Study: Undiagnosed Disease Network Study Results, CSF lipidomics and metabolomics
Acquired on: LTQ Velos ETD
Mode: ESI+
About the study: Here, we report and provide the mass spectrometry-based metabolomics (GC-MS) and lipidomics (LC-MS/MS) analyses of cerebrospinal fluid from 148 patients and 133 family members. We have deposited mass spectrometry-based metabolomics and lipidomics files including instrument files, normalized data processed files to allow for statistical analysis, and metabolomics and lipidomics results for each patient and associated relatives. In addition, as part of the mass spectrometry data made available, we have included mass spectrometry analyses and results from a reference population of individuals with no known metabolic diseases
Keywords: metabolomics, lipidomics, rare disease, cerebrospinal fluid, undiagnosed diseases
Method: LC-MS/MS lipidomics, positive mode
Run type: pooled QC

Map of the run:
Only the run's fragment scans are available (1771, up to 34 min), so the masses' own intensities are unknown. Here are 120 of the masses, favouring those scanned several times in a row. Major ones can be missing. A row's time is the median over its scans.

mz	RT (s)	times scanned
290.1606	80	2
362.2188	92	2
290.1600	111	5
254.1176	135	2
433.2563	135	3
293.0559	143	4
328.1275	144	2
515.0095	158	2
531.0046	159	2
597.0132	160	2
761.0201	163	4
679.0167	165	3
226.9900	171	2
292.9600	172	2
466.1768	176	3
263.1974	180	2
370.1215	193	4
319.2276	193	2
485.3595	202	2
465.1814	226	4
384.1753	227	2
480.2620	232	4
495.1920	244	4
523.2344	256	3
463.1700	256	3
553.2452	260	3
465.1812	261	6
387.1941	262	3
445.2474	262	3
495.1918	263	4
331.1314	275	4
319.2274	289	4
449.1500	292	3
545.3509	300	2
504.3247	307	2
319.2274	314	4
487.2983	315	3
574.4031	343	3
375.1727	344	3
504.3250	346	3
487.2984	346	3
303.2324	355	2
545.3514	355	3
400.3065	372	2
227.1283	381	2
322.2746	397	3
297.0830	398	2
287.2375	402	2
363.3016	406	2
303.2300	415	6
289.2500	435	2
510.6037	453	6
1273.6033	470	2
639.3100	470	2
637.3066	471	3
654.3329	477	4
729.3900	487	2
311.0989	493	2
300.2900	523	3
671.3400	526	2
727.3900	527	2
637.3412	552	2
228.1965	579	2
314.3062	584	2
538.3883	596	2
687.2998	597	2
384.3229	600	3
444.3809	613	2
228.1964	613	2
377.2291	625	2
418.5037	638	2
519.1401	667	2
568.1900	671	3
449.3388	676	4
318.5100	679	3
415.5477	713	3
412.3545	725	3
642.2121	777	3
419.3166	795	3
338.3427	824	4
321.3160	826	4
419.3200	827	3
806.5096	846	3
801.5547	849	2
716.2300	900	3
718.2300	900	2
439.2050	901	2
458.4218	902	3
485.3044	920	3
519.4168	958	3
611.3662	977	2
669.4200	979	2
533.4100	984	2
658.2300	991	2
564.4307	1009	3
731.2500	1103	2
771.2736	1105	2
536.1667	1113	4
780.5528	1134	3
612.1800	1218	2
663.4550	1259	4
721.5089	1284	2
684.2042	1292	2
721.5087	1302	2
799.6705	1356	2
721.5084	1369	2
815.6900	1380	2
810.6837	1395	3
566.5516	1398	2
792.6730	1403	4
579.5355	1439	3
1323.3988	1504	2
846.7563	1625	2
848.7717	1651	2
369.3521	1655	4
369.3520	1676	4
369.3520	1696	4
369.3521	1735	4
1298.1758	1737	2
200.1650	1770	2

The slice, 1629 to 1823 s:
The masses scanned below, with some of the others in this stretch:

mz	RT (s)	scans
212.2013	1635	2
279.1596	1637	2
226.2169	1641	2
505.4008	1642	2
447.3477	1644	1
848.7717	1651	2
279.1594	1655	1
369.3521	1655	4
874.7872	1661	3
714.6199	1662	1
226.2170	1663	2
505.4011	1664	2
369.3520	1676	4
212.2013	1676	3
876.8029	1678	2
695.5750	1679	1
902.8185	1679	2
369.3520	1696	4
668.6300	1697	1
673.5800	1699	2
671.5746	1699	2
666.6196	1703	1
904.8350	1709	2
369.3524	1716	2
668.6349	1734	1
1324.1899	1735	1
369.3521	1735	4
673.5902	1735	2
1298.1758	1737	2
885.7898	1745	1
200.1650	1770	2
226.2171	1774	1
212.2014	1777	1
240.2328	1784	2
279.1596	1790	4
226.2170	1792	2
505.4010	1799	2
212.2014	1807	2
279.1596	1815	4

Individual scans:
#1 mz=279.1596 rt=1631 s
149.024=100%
C16H23O4+; most likely C16H22O4 as [M+H]+. No structure assigned. Confidence 0.78. Likely class: Benzene and substituted derivatives.
Annotated peaks:
  149.024: C8H5O3+
Ranked candidates for C16H22O4 [M+H]+:
  Dibutyl phthalate, CCCCOC(=O)c1ccccc1C(=O)OCCCC (0.30)
  Octyl hydrogen phthalate, CCCCCCCCOC(=O)c1ccccc1C(=O)O (0.07)
  Diisobutyl phthalate, CC(C)COC(=O)c1ccccc1C(=O)OCC(C)C (0.07)
  not listed (0.56)

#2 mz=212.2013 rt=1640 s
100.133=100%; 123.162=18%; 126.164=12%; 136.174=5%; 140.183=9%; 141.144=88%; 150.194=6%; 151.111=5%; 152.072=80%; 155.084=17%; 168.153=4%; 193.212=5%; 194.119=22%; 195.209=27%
Tentative composition C13H26NO+.

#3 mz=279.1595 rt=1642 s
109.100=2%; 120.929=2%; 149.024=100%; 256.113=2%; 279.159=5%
[M+H]+ of C16H22O4; a weak lead is Dibutyl phthalate, CCCCOC(=O)c1ccccc1C(=O)OCCCC or something close to it. Confidence 0.52. Likely class: Benzene and substituted derivatives.
Annotated peaks:
  279.159: C16H23O4+ (precursor)
  149.024: C8H5O3+

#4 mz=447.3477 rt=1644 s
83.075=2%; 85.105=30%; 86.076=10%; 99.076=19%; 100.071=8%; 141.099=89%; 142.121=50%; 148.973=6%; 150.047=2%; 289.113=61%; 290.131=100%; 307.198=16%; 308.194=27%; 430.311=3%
Tentative composition C28H47O4+. A better scan would help confirm this. Much of the strong signal is not assigned to this ion.

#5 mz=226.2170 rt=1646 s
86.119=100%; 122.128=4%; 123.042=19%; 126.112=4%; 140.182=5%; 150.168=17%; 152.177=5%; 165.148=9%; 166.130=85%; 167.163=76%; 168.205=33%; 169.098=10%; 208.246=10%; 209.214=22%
Tentative composition C14H28NO+. A better scan would help confirm this.

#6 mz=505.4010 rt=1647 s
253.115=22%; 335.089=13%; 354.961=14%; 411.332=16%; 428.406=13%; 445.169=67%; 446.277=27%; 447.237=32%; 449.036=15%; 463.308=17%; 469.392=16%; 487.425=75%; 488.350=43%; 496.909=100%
Tentative composition C30H53N2O4+. A better scan would help confirm this.

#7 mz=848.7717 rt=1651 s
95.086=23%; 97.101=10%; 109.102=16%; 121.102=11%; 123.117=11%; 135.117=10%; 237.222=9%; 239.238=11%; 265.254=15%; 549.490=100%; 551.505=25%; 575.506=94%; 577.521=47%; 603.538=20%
[M+NH4]+ of TG 50:2, C53H98O6 (rule-based lipid annotation). Sum composition; the individual chains are not resolved.
Annotated peaks:
  603.538: C39H71O4+
  577.521: C37H69O4+
  575.506: C37H67O4+
  551.505: C35H67O4+
  549.490: C35H65O4+
  265.254: C18H33O+
  239.238: C16H31O+
  237.222: C16H29O+
  135.117: C10H15+
  123.117: C9H15+
  121.102: C9H13+
  109.102: C8H13+
  97.101: C7H13+
  95.086: C7H11+

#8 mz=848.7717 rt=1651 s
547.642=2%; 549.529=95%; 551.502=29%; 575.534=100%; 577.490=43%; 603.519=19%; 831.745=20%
The ion is C53H102NO6+. A better scan would help confirm this.

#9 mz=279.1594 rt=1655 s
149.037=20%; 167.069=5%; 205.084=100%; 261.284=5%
Tentative composition C16H23O4+. Much of the strong signal is not assigned to this ion.

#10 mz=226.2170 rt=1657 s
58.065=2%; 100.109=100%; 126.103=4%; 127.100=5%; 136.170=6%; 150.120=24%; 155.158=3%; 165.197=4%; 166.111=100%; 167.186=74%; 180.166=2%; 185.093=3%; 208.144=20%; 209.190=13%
Tentative composition C14H28NO+. A better scan would help confirm this.

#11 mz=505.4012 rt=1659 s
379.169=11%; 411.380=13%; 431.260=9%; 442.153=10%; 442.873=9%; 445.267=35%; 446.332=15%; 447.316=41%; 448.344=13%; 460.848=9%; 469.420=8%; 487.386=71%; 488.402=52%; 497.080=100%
Tentative composition C30H53N2O4+.

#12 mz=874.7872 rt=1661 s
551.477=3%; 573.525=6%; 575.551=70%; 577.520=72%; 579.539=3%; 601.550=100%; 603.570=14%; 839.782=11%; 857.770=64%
The ion is C55H104NO6+.

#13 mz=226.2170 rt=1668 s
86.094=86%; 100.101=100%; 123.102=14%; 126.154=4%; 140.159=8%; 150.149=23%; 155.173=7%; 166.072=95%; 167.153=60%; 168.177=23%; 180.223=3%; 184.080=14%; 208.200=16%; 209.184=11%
Tentative composition C14H28NO+. A better scan would help confirm this.

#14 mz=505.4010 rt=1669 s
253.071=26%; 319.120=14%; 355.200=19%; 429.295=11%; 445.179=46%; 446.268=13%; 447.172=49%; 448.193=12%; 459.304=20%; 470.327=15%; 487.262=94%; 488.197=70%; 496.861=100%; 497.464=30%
Tentative composition C30H53N2O4+. A better scan would help confirm this.

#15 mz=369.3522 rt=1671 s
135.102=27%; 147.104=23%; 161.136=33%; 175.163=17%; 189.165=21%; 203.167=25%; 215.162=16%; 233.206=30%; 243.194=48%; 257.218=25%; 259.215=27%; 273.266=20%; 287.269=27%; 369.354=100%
The ion is C27H45+. A better scan would help confirm this. Much of the strong signal is not assigned to this ion.

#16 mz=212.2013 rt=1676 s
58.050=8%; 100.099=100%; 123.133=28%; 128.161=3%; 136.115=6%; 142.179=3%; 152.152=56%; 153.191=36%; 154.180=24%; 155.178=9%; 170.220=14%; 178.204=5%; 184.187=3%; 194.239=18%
Tentative composition C13H26NO+.

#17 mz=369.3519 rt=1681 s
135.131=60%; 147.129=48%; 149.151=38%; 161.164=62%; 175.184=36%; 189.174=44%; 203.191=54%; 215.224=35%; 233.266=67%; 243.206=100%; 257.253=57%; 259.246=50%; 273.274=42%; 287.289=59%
Tentative composition C27H45+. A better scan would help confirm this. Much of the strong signal is not assigned to this ion.

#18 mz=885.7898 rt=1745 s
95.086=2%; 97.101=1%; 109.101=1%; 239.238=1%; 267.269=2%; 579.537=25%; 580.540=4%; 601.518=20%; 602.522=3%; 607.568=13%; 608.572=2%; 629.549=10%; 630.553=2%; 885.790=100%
C55H106NaO6+; most likely C55H106O6 as [M+Na]+. No structure assigned. Confidence 0.99.
Annotated peaks:
  885.790: C55H106NaO6+ (precursor)
  629.549: C39H74NaO4+
  601.518: C37H70NaO4+
  579.537: C37H71O4+
  267.269: C18H35O+
  239.238: C16H31O+
  109.101: C8H13+
  95.086: C7H11+

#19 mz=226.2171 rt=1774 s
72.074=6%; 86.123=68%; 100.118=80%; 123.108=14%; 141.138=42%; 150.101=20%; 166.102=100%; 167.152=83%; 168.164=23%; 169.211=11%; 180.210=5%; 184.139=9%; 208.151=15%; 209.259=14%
Tentative composition C14H28NO+. A better scan would help confirm this.

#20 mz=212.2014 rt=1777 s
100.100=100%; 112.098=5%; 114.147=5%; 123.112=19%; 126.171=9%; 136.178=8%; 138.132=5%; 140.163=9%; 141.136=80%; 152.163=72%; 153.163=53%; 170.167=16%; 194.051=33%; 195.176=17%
Tentative composition C13H26NO+. A better scan would help confirm this.

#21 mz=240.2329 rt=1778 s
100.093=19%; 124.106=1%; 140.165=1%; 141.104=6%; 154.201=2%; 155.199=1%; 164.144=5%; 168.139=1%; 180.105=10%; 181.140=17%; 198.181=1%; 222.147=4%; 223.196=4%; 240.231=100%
By mass alone: 168.139 C10H18NO+.

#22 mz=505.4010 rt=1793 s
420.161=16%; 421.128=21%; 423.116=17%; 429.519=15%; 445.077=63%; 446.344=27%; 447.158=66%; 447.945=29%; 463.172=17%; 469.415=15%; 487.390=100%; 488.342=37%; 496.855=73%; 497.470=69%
Tentative composition C30H53N2O4+.

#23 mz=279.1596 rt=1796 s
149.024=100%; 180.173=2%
C16H23O4+; most likely C16H22O4 as [M+H]+. No structure assigned. Confidence 0.87.
Annotated peaks:
  149.024: C8H5O3+

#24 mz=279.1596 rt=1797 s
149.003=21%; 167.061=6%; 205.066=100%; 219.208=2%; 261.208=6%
The ion is C16H23O4+. A better scan would help confirm this. Much of the strong signal is not assigned to this ion.

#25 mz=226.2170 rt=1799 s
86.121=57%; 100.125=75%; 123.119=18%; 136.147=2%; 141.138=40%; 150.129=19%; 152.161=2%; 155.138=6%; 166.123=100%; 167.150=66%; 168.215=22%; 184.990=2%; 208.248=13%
Tentative composition C14H28NO+. A better scan would help confirm this.

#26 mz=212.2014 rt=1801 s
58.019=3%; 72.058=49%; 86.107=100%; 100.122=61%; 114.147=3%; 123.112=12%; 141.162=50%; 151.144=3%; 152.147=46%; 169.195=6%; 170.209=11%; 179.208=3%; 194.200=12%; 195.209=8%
Tentative composition C13H26NO+.

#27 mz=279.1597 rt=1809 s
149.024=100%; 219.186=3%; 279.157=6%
[M+H]+ of C16H22O4; a weak lead is Dibutyl phthalate, CCCCOC(=O)c1ccccc1C(=O)OCCCC or something close to it. Confidence 0.52. Likely class: Benzene and substituted derivatives.
Annotated peaks:
  279.157: C16H23O4+ (precursor)
  149.024: C8H5O3+

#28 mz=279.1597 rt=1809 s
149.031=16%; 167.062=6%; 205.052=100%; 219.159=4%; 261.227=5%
The ion is C16H23O4+. A better scan would help confirm this. Much of the strong signal is not assigned to this ion.

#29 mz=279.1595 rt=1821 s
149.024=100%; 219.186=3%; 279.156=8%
C16H23O4+; most likely C16H22O4 as [M+H]+. No structure assigned. Confidence 0.78. Likely class: Benzene and substituted derivatives.
Annotated peaks:
  149.024: C8H5O3+
Ranked candidates for C16H22O4 [M+H]+:
  Dibutyl phthalate, CCCCOC(=O)c1ccccc1C(=O)OCCCC (0.30)
  Octyl hydrogen phthalate, CCCCCCCCOC(=O)c1ccccc1C(=O)O (0.07)
  Diisobutyl phthalate, CC(C)COC(=O)c1ccccc1C(=O)OCC(C)C (0.06)
  not listed (0.57)

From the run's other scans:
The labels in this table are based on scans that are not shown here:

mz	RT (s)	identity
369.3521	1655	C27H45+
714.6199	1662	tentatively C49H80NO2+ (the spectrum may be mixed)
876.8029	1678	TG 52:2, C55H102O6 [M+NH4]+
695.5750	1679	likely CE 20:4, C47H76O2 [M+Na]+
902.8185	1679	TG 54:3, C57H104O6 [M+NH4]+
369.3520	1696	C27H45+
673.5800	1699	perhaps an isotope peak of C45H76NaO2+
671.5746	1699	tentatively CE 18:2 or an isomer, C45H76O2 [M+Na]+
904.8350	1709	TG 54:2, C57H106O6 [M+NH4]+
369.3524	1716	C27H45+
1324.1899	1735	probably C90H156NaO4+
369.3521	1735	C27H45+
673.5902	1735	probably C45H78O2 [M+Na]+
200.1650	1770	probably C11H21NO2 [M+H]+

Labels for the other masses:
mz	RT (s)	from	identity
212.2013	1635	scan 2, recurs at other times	tentatively C13H26NO+ (perhaps background, or a peak's tail)
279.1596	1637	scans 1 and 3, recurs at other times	tentatively Dibutyl phthalate or an isomer, C16H22O4 [M+H]+, usually a lab contaminant (perhaps background, or a peak's tail)
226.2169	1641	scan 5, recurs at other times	tentatively C14H28NO+ (perhaps background, or a peak's tail)
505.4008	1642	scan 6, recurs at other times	tentatively C30H53N2O4+ (perhaps background, or a peak's tail)
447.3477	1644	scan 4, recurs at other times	tentatively C28H47O4+ (the spectrum may be mixed) (perhaps background, or a peak's tail)
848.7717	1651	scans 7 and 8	TG 50:2, C53H98O6 [M+NH4]+
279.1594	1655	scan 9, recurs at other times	tentatively C16H23O4+ (the spectrum may be mixed) (perhaps background, or a peak's tail)
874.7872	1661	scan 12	probably C55H104NO6+
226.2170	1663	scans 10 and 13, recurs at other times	tentatively C14H28NO+ (perhaps background, or a peak's tail)
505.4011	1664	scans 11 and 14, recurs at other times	tentatively C30H53N2O4+ (perhaps background, or a peak's tail)
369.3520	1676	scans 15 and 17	probably C27H45+ (the spectrum may be mixed)
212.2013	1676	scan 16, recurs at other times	tentatively C13H26NO+ (perhaps background, or a peak's tail)
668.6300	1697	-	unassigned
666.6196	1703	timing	probably [M+NH4]+ of the molecule that gives 671.5746 (tentatively CE 18:2 or an isomer)
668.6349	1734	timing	probably [M+NH4]+ of the molecule that gives 673.5902 (C45H78O2)
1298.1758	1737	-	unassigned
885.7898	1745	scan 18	probably C55H106O6 [M+Na]+
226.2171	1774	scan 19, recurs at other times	tentatively C14H28NO+ (perhaps background, or a peak's tail)
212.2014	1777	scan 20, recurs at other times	tentatively C13H26NO+ (perhaps background, or a peak's tail)
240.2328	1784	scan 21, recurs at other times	unassigned (perhaps background, or a peak's tail)
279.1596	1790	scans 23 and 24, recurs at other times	probably C16H22O4 [M+H]+ (perhaps background, or a peak's tail)
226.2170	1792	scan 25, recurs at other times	tentatively C14H28NO+ (perhaps background, or a peak's tail)
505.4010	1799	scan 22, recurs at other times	tentatively C30H53N2O4+ (perhaps background, or a peak's tail)
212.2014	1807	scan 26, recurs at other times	tentatively C13H26NO+ (perhaps background, or a peak's tail)
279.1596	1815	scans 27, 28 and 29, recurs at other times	tentatively Dibutyl phthalate or an isomer, C16H22O4 [M+H]+, usually a lab contaminant (perhaps background, or a peak's tail)

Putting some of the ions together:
- At 1699 s, 2 masses probably come from one molecule, tentatively CE 18:2 or an isomer (C45H76O2): 671.5746 [M+Na]+ and 666.6196 [M+NH4]+.
- At 1735 s, 2 masses probably come from one molecule, C45H78O2: 673.5902 [M+Na]+ and 668.6349 [M+NH4]+.